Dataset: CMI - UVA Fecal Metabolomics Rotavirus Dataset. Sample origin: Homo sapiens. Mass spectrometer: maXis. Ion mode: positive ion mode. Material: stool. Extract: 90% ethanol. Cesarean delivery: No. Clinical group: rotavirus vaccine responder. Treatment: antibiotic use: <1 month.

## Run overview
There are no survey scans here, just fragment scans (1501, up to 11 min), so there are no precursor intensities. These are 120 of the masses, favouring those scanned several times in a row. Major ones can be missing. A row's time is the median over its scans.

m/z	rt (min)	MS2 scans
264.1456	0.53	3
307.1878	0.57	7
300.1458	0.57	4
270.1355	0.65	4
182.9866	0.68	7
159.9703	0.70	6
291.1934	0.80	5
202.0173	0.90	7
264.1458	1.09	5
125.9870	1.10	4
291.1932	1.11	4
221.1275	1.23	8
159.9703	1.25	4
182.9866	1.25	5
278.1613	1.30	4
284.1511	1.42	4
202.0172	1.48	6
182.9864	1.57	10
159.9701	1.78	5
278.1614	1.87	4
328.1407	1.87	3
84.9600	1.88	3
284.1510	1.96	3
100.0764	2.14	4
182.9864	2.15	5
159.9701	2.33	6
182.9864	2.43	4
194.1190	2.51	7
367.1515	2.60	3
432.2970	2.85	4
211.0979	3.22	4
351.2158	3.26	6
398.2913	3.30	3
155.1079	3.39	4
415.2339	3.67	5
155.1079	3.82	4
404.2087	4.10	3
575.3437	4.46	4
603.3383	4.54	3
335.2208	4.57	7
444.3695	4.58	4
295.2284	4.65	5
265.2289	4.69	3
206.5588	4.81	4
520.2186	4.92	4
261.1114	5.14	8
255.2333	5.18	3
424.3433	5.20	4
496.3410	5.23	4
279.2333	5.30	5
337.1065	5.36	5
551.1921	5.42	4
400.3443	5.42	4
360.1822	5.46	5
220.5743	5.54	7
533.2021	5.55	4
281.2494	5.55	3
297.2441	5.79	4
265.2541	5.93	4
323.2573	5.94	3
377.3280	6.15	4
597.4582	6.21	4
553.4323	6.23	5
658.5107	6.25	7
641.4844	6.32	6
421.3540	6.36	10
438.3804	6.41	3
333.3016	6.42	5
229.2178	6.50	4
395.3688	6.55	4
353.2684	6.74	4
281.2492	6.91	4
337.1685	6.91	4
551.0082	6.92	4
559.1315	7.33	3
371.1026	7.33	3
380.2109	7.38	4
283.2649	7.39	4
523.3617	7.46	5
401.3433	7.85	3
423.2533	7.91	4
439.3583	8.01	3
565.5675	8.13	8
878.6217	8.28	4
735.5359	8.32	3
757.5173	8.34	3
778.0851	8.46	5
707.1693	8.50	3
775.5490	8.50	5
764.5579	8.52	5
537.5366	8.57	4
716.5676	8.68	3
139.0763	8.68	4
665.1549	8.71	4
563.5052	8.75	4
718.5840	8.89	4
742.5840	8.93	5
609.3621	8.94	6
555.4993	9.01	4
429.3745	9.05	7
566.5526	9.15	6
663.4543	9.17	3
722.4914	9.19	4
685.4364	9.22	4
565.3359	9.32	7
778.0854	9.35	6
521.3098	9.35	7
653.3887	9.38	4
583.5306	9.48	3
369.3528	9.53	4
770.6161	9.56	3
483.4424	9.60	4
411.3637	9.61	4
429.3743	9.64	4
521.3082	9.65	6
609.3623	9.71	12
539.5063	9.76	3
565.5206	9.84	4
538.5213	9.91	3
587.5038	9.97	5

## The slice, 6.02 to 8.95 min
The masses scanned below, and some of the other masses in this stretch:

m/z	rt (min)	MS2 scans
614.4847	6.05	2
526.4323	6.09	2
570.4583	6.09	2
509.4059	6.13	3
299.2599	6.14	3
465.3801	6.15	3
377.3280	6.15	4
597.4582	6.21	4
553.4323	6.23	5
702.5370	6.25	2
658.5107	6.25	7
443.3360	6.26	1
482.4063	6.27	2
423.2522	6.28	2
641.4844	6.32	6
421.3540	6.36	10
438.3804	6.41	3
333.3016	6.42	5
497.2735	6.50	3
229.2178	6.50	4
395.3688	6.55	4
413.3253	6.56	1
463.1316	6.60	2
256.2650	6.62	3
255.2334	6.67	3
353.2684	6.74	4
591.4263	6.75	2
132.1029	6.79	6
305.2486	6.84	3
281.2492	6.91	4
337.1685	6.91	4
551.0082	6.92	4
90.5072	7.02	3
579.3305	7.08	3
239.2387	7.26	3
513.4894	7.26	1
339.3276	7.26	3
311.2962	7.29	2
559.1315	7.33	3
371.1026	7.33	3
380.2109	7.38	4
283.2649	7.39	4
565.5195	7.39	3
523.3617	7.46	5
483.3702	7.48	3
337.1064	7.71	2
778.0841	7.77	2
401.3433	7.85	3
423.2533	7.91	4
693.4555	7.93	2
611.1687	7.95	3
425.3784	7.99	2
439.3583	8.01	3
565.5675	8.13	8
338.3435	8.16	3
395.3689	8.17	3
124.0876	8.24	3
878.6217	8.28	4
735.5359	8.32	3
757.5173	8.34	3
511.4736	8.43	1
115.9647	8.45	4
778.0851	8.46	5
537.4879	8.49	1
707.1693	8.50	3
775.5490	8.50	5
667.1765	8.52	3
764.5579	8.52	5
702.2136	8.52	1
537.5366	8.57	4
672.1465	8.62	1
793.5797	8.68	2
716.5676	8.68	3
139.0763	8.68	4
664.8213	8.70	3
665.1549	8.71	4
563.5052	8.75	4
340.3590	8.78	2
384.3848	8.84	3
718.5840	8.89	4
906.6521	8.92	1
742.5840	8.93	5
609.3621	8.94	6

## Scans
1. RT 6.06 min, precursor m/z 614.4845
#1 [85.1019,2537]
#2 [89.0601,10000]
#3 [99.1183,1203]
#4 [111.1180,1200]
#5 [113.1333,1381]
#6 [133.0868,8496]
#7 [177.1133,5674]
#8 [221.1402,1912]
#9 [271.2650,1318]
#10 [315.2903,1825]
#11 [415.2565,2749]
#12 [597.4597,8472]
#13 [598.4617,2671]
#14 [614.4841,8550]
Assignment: Tentatively CCCCCCCCCCCCCOCCOCCOCCOCCOCCOCCOCCOCCOCCO or a related isomer (C31H64O10, [M+NH4]+). (p = 0.51). Class: Organooxygen compounds.
Peaks:
  m/z 614.4841 C31H68NO10+ (precursor)
  m/z 597.4597 C31H65O10+ loss of NH3
  m/z 415.2565 C18H39O10+
  m/z 315.2903 C19H39O3+
  m/z 271.2650 C17H35O2+
  m/z 221.1402 C10H21O5+
  m/z 177.1133 C8H17O4+
  m/z 133.0868 C6H13O3+
  m/z 113.1333 C8H17+
  m/z 111.1180 C8H15+
  m/z 99.1183 C7H15+
  m/z 89.0601 C4H9O2+
  m/z 85.1019 C6H13+
Ranked candidates for C31H64O10 [M+NH4]+:
  CCCCCCCCCCCCCOCCOCCOCCOCCOCCOCCOCCOCCOCCO 37%
  CC(C)CCCCCCCCCCOCCOCCOCCOCCOCCOCCOCCOCCOCCO 6%
  CCCCCCCCCCC(C)COCCOCCOCCOCCOCCOCCOCCOCCOCCO 4%
  other 53%

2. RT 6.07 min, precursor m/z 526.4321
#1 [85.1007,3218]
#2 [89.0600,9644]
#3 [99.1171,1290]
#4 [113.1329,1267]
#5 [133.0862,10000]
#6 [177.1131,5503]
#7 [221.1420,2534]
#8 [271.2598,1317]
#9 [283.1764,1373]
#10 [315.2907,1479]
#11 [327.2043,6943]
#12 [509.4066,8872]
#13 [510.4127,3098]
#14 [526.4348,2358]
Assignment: The ion is C27H60NO8+. (p = 0.92). Class: Organooxygen compounds.
Peaks:
  m/z 526.4348 C27H60NO8+ (precursor)
  m/z 509.4066 C27H57O8+ loss of NH3
  m/z 327.2043 C14H31O8+
  m/z 283.1764 C12H27O7+
  m/z 221.1420 C13H19NO2+•
  m/z 113.1329 C8H17+
  m/z 99.1171 C7H15+
  m/z 85.1007 C6H13+

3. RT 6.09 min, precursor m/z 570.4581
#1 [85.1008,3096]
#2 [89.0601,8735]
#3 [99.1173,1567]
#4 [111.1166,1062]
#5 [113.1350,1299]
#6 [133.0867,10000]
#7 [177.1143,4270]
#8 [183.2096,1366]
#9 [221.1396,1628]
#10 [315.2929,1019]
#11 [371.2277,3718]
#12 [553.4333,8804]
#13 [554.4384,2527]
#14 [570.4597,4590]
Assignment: Ion C29H64NO9+, likely [M+NH4]+ of C29H60O9; structure open. (p = 0.96). Class: Organooxygen compounds.
Peaks:
  m/z 570.4597 C29H64NO9+ (precursor)
  m/z 553.4333 C29H61O9+ loss of NH3
  m/z 371.2277 C16H35O9+
  m/z 221.1396 C10H21O5+
  m/z 133.0867 C6H13O3+
  m/z 111.1166 C8H15+
  m/z 99.1173 C7H15+
  m/z 89.0601 C4H9O2+
  m/z 85.1008 C6H13+
Ranked candidates for C29H60O9 [M+NH4]+:
  CCCCCCCCCCCCCOCCOCCOCCOCCOCCOCCOCCOCCO 33%
  CC(C)CCCCCCCCCCOCCOCCOCCOCCOCCOCCOCCOCCO 7%
  other 60%

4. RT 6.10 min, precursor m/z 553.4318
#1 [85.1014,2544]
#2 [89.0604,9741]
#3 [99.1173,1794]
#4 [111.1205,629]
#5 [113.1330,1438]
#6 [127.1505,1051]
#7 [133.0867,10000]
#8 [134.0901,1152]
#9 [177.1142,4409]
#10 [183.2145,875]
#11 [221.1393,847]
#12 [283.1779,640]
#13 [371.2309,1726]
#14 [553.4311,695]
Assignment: Ion C29H61O9+, likely [M+H]+ of C29H60O9; structure open. (p = 0.96).
Peaks:
  m/z 553.4311 C29H61O9+ (precursor)
  m/z 371.2309 C16H35O9+
  m/z 283.1779 C12H27O7+
  m/z 221.1393 C10H21O5+
  m/z 133.0867 C6H13O3+
  m/z 113.1330 C8H17+
  m/z 99.1173 C7H15+
  m/z 89.0604 C4H9O2+
  m/z 85.1014 C6H13+
Ranked candidates for C29H60O9 [M+H]+:
  CCCCCCCCCCCCCOCCOCCOCCOCCOCCOCCOCCOCCO 36%
  CC(C)CCCCCCCCCCOCCOCCOCCOCCOCCOCCOCCOCCO 5%
  other 59%

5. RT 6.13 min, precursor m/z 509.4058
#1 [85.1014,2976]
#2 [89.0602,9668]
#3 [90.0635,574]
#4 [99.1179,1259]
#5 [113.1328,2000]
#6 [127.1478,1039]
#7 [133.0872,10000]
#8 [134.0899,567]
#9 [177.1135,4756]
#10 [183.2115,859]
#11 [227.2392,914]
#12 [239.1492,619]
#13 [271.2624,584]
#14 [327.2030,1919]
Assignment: Ion C27H57O8+, likely [M+H]+ of C27H56O8; structure open. (p = 0.97). Class: Organooxygen compounds.
Peaks:
  m/z 327.2030 C14H31O8+
  m/z 239.1492 C10H23O6+
  m/z 227.2392 C15H31O+
  m/z 183.2115 C13H27+
  m/z 113.1328 C8H17+
  m/z 99.1179 C7H15+
  m/z 85.1014 C6H13+
Ranked candidates for C27H56O8 [M+H]+:
  CCCCCCCCCCCCCOCCOCCOCCOCCOCCOCCOCCO 13%
  CC(C)CCCCCCCCCCOCCOCCOCCOCCOCCOCCOCCO 9%
  other 78%

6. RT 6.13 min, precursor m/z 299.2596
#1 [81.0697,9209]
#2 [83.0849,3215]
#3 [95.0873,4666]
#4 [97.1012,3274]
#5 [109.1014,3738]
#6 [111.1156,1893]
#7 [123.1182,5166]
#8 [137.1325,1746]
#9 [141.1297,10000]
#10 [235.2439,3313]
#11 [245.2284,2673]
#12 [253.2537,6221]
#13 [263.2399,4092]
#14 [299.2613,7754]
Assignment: Ion C18H35O3+, likely [M+H]+ of C18H34O3; structure open. (p = 0.86).
Peaks:
  m/z 299.2613 C18H35O3+ (precursor)
  m/z 263.2399 C18H31O+ loss of 2 H2O
  m/z 253.2537 C17H33O+ loss of CH2O2
  m/z 245.2284 C18H29+ loss of 3 H2O
  m/z 235.2439 C17H31+ loss of CH2O2 + H2O
  m/z 137.1325 C10H17+
  m/z 123.1182 C9H15+
  m/z 109.1014 C8H13+
  m/z 97.1012 C7H13+
  m/z 81.0697 C6H9+
Ranked candidates for C18H34O3 [M+H]+:
  10-Oxooctadecanoic acid, CCCCCCCCC(=O)CCCCCCCCC(=O)O 26%
  FA 18:1+1O, CCCCCCCCC1OC1CCCCCCCC(=O)O 5%
  other 69%

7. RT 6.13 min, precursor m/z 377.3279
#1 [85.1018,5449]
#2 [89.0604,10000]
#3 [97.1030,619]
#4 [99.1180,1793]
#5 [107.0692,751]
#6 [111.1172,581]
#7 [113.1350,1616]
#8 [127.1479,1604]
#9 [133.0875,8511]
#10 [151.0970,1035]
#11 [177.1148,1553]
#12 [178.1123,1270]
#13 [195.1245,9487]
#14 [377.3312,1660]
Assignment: Ion C21H45O5+, likely [M+H]+ of C21H44O5; structure open. (p = 0.98). Class: Organooxygen compounds.
Peaks:
  m/z 377.3312 C21H45O5+ (precursor)
  m/z 195.1245 C8H19O5+
  m/z 151.0970 C6H15O4+
  m/z 127.1479 C9H19+
  m/z 111.1172 C8H15+
  m/z 99.1180 C7H15+
  m/z 85.1018 C6H13+
Ranked candidates for C21H44O5 [M+H]+:
  2-[2-[2-(2-tridecoxyethoxy)ethoxy]ethoxy]ethanol, CCCCCCCCCCCCCOCCOCCOCCOCCO 43%
  2-[2-[2-[2-(11-methyldodecoxy)ethoxy]ethoxy]ethoxy]ethanol, CC(C)CCCCCCCCCCOCCOCCOCCOCCO 5%
  other 52%

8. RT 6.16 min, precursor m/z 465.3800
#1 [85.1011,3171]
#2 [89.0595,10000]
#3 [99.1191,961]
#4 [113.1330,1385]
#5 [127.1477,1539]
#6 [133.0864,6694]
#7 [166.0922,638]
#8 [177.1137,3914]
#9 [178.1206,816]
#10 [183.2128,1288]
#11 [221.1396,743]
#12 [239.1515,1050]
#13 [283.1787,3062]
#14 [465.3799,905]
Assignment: Ion C25H53O7+, likely [M+H]+ of C25H52O7; structure open. (p = 0.96). Class: Organooxygen compounds.
Peaks:
  m/z 465.3799 C25H53O7+ (precursor)
  m/z 239.1515 C10H23O6+
  m/z 183.2128 C13H27+
  m/z 113.1330 C8H17+
  m/z 85.1011 C6H13+

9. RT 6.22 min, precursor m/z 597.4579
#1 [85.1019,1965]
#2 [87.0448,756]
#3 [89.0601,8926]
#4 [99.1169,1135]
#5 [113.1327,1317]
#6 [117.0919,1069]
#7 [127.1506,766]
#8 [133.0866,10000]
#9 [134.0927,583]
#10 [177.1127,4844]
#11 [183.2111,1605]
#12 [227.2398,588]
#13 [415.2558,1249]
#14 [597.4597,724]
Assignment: Ion C31H65O10+, likely [M+H]+ of C31H64O10; structure open. (p = 0.81). Class: Organooxygen compounds.
Peaks:
  m/z 597.4597 C31H65O10+ (precursor)
  m/z 415.2558 C18H39O10+
  m/z 183.2111 C13H27+
  m/z 177.1127 C8H17O4+
  m/z 133.0866 C6H13O3+
  m/z 117.0919 C6H13O2+
  m/z 113.1327 C8H17+
  m/z 99.1169 C7H15+
  m/z 89.0601 C4H9O2+
  m/z 87.0448 C4H7O2+
  m/z 85.1019 C6H13+
Ranked candidates for C31H64O10 [M+H]+:
  CCCCCCCCCCCCCOCCOCCOCCOCCOCCOCCOCCOCCOCCO 35%
  CCCCCCCCCCC(C)COCCOCCOCCOCCOCCOCCOCCOCCOCCO 4%
  CC(C)CCCCCCCCCCOCCOCCOCCOCCOCCOCCOCCOCCOCCO 4%
  CCCCCCCC(CCCCC)OCCOCCOCCOCCOCCOCCOCCOCCOCCO 3%
  other 54%

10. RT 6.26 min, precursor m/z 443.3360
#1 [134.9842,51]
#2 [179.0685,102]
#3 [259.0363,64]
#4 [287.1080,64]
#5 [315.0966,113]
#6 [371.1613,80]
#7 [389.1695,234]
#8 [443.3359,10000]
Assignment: Tentative composition C23H48NaO6+. Another ion of the same compound would help confirm this.

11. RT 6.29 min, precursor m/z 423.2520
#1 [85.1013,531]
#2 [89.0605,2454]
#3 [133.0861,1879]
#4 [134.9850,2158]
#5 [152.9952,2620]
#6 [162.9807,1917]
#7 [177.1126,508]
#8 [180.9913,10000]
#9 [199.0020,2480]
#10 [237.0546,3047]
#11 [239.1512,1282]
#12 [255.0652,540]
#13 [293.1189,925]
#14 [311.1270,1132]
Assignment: Likely dibutyl 2-dibutoxyphosphorylbutanedioate, CCCCOC(=O)CC(C(=O)OCCCC)P(=O)(OCCCC)OCCCC (C20H39O7P, [M+H]+). (p = 0.75).
Peaks:
  m/z 311.1270 C12H24O7P+
  m/z 255.0652 C8H16O7P+
  m/z 237.0546 C8H14O6P+
  m/z 199.0020 C4H8O7P+
  m/z 180.9913 C4H6O6P+
  m/z 177.1126 C8H17O4+
  m/z 162.9807 C4H4O5P+
  m/z 152.9952 C3H6O5P+
  m/z 134.9850 C3H4O4P+
  m/z 133.0861 C6H13O3+
  m/z 89.0605 C4H9O2+
  m/z 85.1013 C6H13+
Ranked candidates for C20H39O7P [M+H]+:
  dibutyl 2-dibutoxyphosphorylbutanedioate, CCCCOC(=O)CC(C(=O)OCCCC)P(=O)(OCCCC)OCCCC 75%
  other 25%

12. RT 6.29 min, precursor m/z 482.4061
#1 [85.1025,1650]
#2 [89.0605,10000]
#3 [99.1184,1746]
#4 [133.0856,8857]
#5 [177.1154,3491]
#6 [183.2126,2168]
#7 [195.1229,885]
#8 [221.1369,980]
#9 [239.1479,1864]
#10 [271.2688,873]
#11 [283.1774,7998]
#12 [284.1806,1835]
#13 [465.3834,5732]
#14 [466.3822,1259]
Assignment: The ion is C25H56NO7+. (p = 0.99). Class: Organooxygen compounds.
Peaks:
  m/z 465.3834 C25H53O7+ loss of NH3
  m/z 283.1774 C12H27O7+
  m/z 195.1229 C8H19O5+
  m/z 183.2126 C13H27+
  m/z 177.1154 C11H15NO+•
  m/z 85.1025 C6H13+

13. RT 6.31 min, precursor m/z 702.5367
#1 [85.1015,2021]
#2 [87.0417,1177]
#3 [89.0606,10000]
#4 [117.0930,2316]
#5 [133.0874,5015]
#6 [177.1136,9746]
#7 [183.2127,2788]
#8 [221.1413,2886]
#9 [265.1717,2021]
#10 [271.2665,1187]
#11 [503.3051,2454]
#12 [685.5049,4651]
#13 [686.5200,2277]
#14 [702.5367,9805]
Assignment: The ion is C35H76NO12+. (p = 0.98). Class: Organooxygen compounds.
Peaks:
  m/z 702.5367 C35H76NO12+ (precursor)
  m/z 221.1413 C13H19NO2+•
  m/z 183.2127 C13H27+
  m/z 177.1136 C8H17O4+
  m/z 133.0874 C6H13O3+
  m/z 89.0606 C4H9O2+
  m/z 85.1015 C6H13+

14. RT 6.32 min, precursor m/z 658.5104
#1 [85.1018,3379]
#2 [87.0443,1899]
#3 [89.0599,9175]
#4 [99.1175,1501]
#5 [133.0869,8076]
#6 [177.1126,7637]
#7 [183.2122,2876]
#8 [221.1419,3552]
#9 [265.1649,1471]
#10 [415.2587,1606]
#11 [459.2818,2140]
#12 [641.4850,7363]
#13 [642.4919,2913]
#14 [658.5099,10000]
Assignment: The ion is C33H72NO11+. (p = 0.99). Class: Organooxygen compounds.
Peaks:
  m/z 658.5099 C33H72NO11+ (precursor)
  m/z 641.4850 C33H69O11+ loss of NH3
  m/z 459.2818 C20H43O11+
  m/z 265.1649 C12H25O6+
  m/z 221.1419 C13H19NO2+•
  m/z 183.2122 C13H27+
  m/z 177.1126 C8H17O4+
  m/z 133.0869 C6H13O3+
  m/z 99.1175 C7H15+
  m/z 89.0599 C4H9O2+
  m/z 87.0443 C4H7O2+
  m/z 85.1018 C6H13+

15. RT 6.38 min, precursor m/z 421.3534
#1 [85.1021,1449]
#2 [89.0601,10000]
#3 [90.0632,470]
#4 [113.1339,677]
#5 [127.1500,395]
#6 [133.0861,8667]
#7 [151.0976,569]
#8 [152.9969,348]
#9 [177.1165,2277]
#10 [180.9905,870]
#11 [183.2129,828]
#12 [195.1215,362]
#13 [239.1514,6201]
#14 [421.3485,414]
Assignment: Ion C23H49O6+, likely [M+H]+ of C23H48O6; structure open. (p = 0.94). Class: Organooxygen compounds.
Peaks:
  m/z 239.1514 C10H23O6+
  m/z 151.0976 C6H15O4+
  m/z 113.1339 C8H17+
  m/z 85.1021 C6H13+
Ranked candidates for C23H48O6 [M+H]+:
  2-[2-[2-[2-(2-tridecoxyethoxy)ethoxy]ethoxy]ethoxy]ethanol, CCCCCCCCCCCCCOCCOCCOCCOCCOCCO 46%
  CC(C)CC(C)CC(C)CC(C)COCCOCCOCCOCCOCCO 4%
  CC(C)CC(C)CCCC(C)CCOCCOCCOCCOCCOCCO 3%
  other 47%

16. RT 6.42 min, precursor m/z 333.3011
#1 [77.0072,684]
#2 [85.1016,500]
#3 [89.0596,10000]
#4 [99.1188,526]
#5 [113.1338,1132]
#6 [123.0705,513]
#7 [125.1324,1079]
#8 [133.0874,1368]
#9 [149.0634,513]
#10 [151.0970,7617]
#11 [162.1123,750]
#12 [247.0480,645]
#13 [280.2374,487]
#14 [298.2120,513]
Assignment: Ion C19H41O4+, likely [M+H]+ of C19H40O4; structure open. (p = 0.95). Class: Organooxygen compounds.
Peaks:
  m/z 151.0970 C6H15O4+
  m/z 125.1324 C9H17+
  m/z 113.1338 C8H17+
  m/z 85.1016 C6H13+
Ranked candidates for C19H40O4 [M+H]+:
  2-[2-(2-tridecoxyethoxy)ethoxy]ethanol, CCCCCCCCCCCCCOCCOCCOCCO 41%
  2-[2-[2-(2-pentyloctoxy)ethoxy]ethoxy]ethanol, CCCCCCC(CCCCC)COCCOCCOCCO 4%
  other 55%

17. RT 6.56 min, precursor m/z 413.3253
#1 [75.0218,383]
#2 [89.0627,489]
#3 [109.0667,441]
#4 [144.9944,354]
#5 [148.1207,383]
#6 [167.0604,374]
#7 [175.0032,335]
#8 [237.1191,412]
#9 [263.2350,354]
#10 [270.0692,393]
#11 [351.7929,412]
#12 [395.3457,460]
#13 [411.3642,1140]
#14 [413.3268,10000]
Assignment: No annotation.

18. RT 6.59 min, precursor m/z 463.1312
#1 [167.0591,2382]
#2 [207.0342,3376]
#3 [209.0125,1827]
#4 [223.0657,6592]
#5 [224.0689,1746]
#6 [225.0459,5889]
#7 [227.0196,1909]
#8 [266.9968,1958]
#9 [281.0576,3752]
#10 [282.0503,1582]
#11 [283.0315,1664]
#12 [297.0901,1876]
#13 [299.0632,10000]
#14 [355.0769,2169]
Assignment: Likely siloxane background ion. (p = 0.92)

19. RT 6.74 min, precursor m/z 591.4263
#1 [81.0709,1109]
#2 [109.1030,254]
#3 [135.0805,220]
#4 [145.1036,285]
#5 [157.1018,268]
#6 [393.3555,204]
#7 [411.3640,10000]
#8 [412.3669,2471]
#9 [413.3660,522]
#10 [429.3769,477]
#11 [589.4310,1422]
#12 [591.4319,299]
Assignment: Ion C35H59O7+, likely [M+H]+ of C35H58O7; structure open. (p = 0.92).
Peaks:
  m/z 591.4319 C35H59O7+ (precursor)
  m/z 429.3769 C29H49O2+
  m/z 411.3640 C29H47O+
  m/z 81.0709 C6H9+
Ranked candidates for C35H58O7 [M+H]+:
  CCC(CCC(C)C1CCC2C3C(=O)C=C4CC(OC5OC(CO)C(O)C(O)C5O)CCC4(C)C3CCC12C)C(C)C 47%
  other 53%

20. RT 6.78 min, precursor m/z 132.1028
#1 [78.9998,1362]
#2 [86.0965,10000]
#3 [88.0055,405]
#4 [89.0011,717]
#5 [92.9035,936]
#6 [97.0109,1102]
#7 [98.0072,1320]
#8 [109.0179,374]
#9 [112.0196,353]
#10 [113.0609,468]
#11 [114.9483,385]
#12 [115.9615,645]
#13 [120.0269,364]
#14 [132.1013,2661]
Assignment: Ion C6H14NO2+, likely [M+H]+ of C6H13NO2; structure open. (p = 0.95).
Peaks:
  m/z 132.1013 C6H14NO2+ (precursor)
  m/z 86.0965 C5H12N+ loss of CH2O2
Ranked candidates for C6H13NO2 [M+H]+:
  Leucine, CC(C)CC(N)C(=O)O 13%
  Isoleucine, CCC(C)C(N)C(=O)O 6%
  Norleucine, CCCCC(N)C(=O)O 4%
  other 77%

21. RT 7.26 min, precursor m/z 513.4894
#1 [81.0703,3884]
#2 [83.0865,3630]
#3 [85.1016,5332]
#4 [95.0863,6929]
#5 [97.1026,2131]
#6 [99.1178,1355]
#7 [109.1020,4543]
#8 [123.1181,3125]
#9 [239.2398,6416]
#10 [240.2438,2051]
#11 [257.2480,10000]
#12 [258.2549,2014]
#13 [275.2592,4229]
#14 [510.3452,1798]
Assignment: The ion is C32H65O4+. (p = 1.00).
Peaks:
  m/z 275.2592 C16H35O3+
  m/z 257.2480 C16H33O2+
  m/z 123.1181 C9H15+
  m/z 109.1020 C8H13+
  m/z 99.1178 C7H15+
  m/z 97.1026 C7H13+
  m/z 95.0863 C7H11+
  m/z 85.1016 C6H13+
  m/z 83.0865 C6H11+
  m/z 81.0703 C6H9+

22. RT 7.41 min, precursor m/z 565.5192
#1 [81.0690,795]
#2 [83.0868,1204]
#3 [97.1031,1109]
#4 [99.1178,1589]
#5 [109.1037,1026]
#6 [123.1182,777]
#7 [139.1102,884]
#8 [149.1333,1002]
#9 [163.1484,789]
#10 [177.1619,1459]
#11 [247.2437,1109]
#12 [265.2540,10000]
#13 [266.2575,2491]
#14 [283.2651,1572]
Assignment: The ion is C36H69O4+. (p = 1.00). Class: Fatty Acyls.
Peaks:
  m/z 283.2651 C18H35O2+
  m/z 265.2540 C18H33O+
  m/z 247.2437 C18H31+
  m/z 163.1484 C12H19+
  m/z 149.1333 C11H17+
  m/z 123.1182 C9H15+
  m/z 99.1178 C7H15+
  m/z 83.0868 C6H11+

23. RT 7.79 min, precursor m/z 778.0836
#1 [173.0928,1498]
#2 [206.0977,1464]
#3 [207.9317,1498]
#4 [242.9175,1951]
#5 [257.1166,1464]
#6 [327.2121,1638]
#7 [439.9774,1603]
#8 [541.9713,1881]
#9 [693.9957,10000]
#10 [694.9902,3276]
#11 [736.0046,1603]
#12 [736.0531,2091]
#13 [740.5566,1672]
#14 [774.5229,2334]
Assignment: Fragments with one fitting formula: 173.0928 C7H13N2O3+.

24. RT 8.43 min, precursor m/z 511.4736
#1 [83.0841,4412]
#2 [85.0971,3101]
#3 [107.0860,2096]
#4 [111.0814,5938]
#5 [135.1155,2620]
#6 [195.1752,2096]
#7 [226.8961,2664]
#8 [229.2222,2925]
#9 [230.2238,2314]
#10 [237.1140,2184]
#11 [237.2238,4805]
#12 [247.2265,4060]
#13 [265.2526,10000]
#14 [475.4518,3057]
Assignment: Tentative composition C32H63O4+.

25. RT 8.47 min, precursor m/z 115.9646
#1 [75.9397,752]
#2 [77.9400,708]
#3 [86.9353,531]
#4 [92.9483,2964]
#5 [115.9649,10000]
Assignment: Likely inorganic or metal-containing ion. (p = 0.65)

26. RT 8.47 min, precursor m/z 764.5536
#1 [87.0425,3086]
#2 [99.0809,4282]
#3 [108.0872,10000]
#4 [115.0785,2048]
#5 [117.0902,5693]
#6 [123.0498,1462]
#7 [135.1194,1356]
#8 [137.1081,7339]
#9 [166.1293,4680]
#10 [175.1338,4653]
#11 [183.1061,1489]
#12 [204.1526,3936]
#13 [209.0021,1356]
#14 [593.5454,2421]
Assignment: Fragments with one fitting formula: 137.1081 C8H13N2+.

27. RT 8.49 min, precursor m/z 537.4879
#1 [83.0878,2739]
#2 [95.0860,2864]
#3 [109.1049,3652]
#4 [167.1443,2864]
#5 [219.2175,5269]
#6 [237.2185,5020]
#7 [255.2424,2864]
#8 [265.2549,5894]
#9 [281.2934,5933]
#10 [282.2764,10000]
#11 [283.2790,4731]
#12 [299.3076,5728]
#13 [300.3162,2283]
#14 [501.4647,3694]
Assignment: The ion is C34H65O4+. This scan alone may not settle the call. Some main peaks are unassigned, so the spectrum may be mixed.

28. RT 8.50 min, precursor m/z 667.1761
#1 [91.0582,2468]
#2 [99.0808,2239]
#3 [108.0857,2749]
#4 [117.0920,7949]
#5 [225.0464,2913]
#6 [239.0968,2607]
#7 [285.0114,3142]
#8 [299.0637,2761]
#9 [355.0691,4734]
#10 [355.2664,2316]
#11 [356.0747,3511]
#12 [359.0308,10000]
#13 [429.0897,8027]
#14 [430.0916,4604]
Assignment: Likely siloxane background ion. (p = 0.95)

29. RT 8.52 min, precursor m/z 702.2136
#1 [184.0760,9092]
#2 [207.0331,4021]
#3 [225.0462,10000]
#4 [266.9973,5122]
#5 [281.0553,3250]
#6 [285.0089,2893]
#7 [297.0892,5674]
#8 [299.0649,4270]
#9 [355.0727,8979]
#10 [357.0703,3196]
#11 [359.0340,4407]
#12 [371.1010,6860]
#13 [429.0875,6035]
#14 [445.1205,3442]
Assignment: Likely siloxane background ion. This scan alone may not settle the call. (p = 0.93)

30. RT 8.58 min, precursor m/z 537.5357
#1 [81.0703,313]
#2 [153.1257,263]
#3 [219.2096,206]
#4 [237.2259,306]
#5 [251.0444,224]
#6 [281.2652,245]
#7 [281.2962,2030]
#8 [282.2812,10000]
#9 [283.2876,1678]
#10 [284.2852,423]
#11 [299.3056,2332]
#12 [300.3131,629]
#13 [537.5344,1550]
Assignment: Tentatively N-[2-(hexadecanoylamino)ethyl]hexadecanamide, CCCCCCCCCCCCCCCC(=O)NCCNC(=O)CCCCCCCCCCCCCCC or a related isomer (C34H68N2O2, [M+H]+). (p = 0.65). Class: Fatty Acyls.
Peaks:
  m/z 537.5344 C34H69N2O2+ (precursor)
  m/z 282.2812 C18H36NO+
  m/z 281.2962 C18H37N2+

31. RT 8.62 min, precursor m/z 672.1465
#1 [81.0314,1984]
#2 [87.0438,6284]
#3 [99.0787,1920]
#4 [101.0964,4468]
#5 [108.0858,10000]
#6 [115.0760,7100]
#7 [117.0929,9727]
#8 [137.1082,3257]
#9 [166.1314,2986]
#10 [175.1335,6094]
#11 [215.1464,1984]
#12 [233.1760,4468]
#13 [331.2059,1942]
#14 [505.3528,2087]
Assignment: Fragments with one fitting formula: 137.1082 C8H13N2+, 87.0438 C4H7O2+.

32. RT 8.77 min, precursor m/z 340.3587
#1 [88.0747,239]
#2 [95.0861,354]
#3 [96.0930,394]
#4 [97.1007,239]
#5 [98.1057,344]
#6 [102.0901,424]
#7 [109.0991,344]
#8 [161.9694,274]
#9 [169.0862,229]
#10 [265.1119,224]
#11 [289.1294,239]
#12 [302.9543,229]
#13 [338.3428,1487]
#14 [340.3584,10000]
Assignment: Tentative composition C22H46NO+.

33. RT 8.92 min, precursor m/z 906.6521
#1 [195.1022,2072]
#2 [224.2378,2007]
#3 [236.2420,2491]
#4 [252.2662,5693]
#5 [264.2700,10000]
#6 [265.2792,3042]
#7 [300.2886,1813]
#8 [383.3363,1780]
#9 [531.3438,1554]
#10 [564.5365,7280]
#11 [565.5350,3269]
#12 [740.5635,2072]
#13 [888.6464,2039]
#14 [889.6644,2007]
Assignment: Precursor loses H2O to 888.6464.

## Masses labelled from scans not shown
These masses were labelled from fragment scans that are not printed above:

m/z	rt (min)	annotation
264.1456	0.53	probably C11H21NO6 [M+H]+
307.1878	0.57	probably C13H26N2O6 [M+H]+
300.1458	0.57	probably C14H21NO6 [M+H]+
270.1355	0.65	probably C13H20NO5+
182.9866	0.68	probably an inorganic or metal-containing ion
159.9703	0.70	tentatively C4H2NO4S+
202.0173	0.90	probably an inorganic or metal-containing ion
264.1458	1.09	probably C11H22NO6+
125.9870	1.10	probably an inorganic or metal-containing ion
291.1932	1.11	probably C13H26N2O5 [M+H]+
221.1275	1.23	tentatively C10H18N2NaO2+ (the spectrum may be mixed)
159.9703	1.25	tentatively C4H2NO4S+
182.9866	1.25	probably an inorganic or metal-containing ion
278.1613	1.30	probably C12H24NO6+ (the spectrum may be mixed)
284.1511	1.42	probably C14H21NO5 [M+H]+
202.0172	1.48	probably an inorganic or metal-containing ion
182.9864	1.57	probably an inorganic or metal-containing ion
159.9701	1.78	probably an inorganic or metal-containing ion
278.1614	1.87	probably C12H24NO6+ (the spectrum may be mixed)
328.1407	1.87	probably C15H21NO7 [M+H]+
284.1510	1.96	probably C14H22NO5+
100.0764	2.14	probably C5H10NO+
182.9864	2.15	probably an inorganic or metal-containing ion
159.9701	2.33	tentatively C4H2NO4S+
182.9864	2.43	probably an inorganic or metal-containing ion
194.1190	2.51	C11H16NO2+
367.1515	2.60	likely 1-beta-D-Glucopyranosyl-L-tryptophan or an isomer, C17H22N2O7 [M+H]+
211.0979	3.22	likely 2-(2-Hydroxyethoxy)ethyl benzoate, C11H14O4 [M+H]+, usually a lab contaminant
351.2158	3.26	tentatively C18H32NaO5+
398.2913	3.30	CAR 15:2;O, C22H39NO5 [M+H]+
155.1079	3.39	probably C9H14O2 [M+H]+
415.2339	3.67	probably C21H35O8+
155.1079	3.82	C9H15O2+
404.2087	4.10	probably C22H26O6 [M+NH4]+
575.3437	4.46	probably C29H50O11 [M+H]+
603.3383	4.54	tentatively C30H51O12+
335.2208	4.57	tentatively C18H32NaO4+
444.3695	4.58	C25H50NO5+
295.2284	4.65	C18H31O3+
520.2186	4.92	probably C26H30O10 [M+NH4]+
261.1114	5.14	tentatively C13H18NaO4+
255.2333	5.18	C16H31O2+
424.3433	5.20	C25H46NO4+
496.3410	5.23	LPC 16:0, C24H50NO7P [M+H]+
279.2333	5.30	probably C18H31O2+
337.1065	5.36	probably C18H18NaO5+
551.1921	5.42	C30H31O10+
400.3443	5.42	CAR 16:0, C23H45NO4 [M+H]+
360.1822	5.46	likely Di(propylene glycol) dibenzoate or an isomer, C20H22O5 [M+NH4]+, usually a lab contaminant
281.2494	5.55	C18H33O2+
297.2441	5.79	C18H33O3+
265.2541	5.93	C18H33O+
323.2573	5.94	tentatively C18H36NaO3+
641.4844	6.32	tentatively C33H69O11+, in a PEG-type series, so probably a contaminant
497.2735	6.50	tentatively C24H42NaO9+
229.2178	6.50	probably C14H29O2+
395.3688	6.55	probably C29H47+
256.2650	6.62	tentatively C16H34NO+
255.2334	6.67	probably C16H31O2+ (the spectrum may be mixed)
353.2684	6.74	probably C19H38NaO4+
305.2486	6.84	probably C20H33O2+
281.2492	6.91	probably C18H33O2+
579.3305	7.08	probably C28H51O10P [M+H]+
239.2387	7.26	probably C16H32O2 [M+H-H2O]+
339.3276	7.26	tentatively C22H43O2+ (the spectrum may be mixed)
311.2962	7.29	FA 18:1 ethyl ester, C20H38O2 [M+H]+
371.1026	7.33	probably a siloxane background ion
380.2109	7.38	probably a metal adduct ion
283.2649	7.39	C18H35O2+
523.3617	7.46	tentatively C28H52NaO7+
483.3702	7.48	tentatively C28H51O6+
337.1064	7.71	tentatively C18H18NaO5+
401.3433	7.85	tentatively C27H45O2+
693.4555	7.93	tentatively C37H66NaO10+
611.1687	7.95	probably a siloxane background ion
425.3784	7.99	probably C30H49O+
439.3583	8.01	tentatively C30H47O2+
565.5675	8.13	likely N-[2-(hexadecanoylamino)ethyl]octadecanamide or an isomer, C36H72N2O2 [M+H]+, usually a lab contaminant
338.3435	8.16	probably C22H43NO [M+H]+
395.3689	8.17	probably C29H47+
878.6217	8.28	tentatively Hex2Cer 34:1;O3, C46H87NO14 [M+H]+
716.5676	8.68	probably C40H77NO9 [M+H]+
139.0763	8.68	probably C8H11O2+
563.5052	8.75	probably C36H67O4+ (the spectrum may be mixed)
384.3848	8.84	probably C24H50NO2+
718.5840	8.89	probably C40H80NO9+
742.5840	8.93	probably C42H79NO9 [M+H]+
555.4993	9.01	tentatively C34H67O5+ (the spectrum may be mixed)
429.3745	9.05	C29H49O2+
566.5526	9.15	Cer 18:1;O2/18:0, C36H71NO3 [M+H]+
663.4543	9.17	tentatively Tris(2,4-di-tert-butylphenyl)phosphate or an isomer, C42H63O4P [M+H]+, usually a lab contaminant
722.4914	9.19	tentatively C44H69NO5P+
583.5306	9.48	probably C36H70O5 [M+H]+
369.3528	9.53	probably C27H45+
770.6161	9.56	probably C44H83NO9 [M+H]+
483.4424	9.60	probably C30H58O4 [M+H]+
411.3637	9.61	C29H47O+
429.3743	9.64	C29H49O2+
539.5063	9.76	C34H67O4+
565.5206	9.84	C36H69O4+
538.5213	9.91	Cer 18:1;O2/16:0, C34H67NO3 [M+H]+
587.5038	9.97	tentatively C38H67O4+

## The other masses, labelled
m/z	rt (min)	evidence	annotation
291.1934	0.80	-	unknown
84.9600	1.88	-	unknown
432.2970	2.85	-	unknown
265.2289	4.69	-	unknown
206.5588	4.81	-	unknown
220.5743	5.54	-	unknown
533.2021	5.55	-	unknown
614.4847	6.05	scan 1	tentatively CCCCCCCCCCCCCOCCOCCOCCOCCOCCOCCOCCOCCOCCO or an isomer, C31H64O10 [M+NH4]+, usually a lab contaminant
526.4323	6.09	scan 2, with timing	probably [M+NH4]+ of the molecule that gives 509.4059 (C27H56O8), in a PEG-type series, so probably a contaminant
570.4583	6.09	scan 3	probably C29H60O9 [M+NH4]+, in a PEG-type series, so probably a contaminant
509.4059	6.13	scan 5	probably C27H56O8 [M+H]+, in a PEG-type series, so probably a contaminant
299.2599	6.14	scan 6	probably C18H34O3 [M+H]+
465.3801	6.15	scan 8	probably C25H52O7 [M+H]+, in a PEG-type series, so probably a contaminant
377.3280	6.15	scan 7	probably C21H44O5 [M+H]+, in a PEG-type series, so probably a contaminant
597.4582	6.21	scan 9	probably C31H64O10 [M+H]+, in a PEG-type series, so probably a contaminant
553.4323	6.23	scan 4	probably C29H60O9 [M+H]+, in a PEG-type series, so probably a contaminant
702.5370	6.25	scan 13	C35H76NO12+, in a PEG-type series, so probably a contaminant
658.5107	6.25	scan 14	C33H72NO11+, in a PEG-type series, so probably a contaminant
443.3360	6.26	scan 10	tentatively C23H48NaO6+
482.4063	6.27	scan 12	C25H56NO7+, in a PEG-type series, so probably a contaminant
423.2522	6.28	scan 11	likely dibutyl 2-dibutoxyphosphorylbutanedioate, C20H39O7P [M+H]+, usually a lab contaminant
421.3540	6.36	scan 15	probably C23H48O6 [M+H]+, in a PEG-type series, so probably a contaminant
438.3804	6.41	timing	probably [M+NH4]+ of the molecule that gives 421.3540 (C23H48O6), in a PEG-type series, so probably a contaminant
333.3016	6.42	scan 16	probably C19H40O4 [M+H]+, in a PEG-type series, so probably a contaminant
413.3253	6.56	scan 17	unknown
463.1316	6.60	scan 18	probably a siloxane background ion
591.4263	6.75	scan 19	probably C35H58O7 [M+H]+
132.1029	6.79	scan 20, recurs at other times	probably C6H13NO2 [M+H]+ (perhaps background, or a peak's tail)
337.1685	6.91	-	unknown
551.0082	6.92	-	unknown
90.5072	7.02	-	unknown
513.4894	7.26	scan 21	C32H65O4+
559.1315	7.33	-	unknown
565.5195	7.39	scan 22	C36H69O4+
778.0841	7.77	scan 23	unknown
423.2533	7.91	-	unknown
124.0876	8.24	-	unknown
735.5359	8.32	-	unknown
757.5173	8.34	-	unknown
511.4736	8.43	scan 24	tentatively C32H63O4+
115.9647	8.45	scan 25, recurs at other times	probably an inorganic or metal-containing ion (perhaps background, or a peak's tail)
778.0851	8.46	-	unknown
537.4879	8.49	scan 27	probably C34H65O4+ (the spectrum may be mixed)
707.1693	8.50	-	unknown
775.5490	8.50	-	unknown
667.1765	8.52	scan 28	probably a siloxane background ion
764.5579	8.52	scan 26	unknown
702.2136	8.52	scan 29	probably a siloxane background ion
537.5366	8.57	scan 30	tentatively N-[2-(hexadecanoylamino)ethyl]hexadecanamide or an isomer, C34H68N2O2 [M+H]+, usually a lab contaminant
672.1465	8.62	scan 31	unknown
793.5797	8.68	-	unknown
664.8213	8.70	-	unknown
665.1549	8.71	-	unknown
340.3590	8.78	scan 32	tentatively C22H46NO+
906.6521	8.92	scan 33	unknown
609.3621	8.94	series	likely a PEG-type polymer or detergent, in a series with steps of C2H4O
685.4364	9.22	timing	probably [M+Na]+ of the molecule that gives 663.4543 (tentatively Tris(2,4-di-tert-butylphenyl)phosphate or an isomer), usually a lab contaminant
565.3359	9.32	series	likely a PEG-type polymer or detergent, in a series with steps of C2H4O
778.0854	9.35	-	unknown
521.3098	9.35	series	likely a PEG-type polymer or detergent, in a series with steps of C2H4O
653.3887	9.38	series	likely a PEG-type polymer or detergent, in a series with steps of C2H4O
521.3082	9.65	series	likely a PEG-type polymer or detergent, in a series with steps of C2H4O
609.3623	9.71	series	likely a PEG-type polymer or detergent, in a series with steps of C2H4O

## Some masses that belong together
- At 6.13 min, 2 masses probably come from one molecule, C27H56O8, in a PEG-type series, so probably a contaminant: 509.4059 [M+H]+ and 526.4323 [M+NH4]+.
- At 6.36 min, 2 masses probably come from one molecule, C23H48O6, in a PEG-type series, so probably a contaminant: 421.3540 [M+H]+ and 438.3804 [M+NH4]+.
- At 9.17 min, 2 masses probably come from one molecule, tentatively Tris(2,4-di-tert-butylphenyl)phosphate or an isomer (C42H63O4P), usually a lab contaminant: 663.4543 [M+H]+ and 685.4364 [M+Na]+.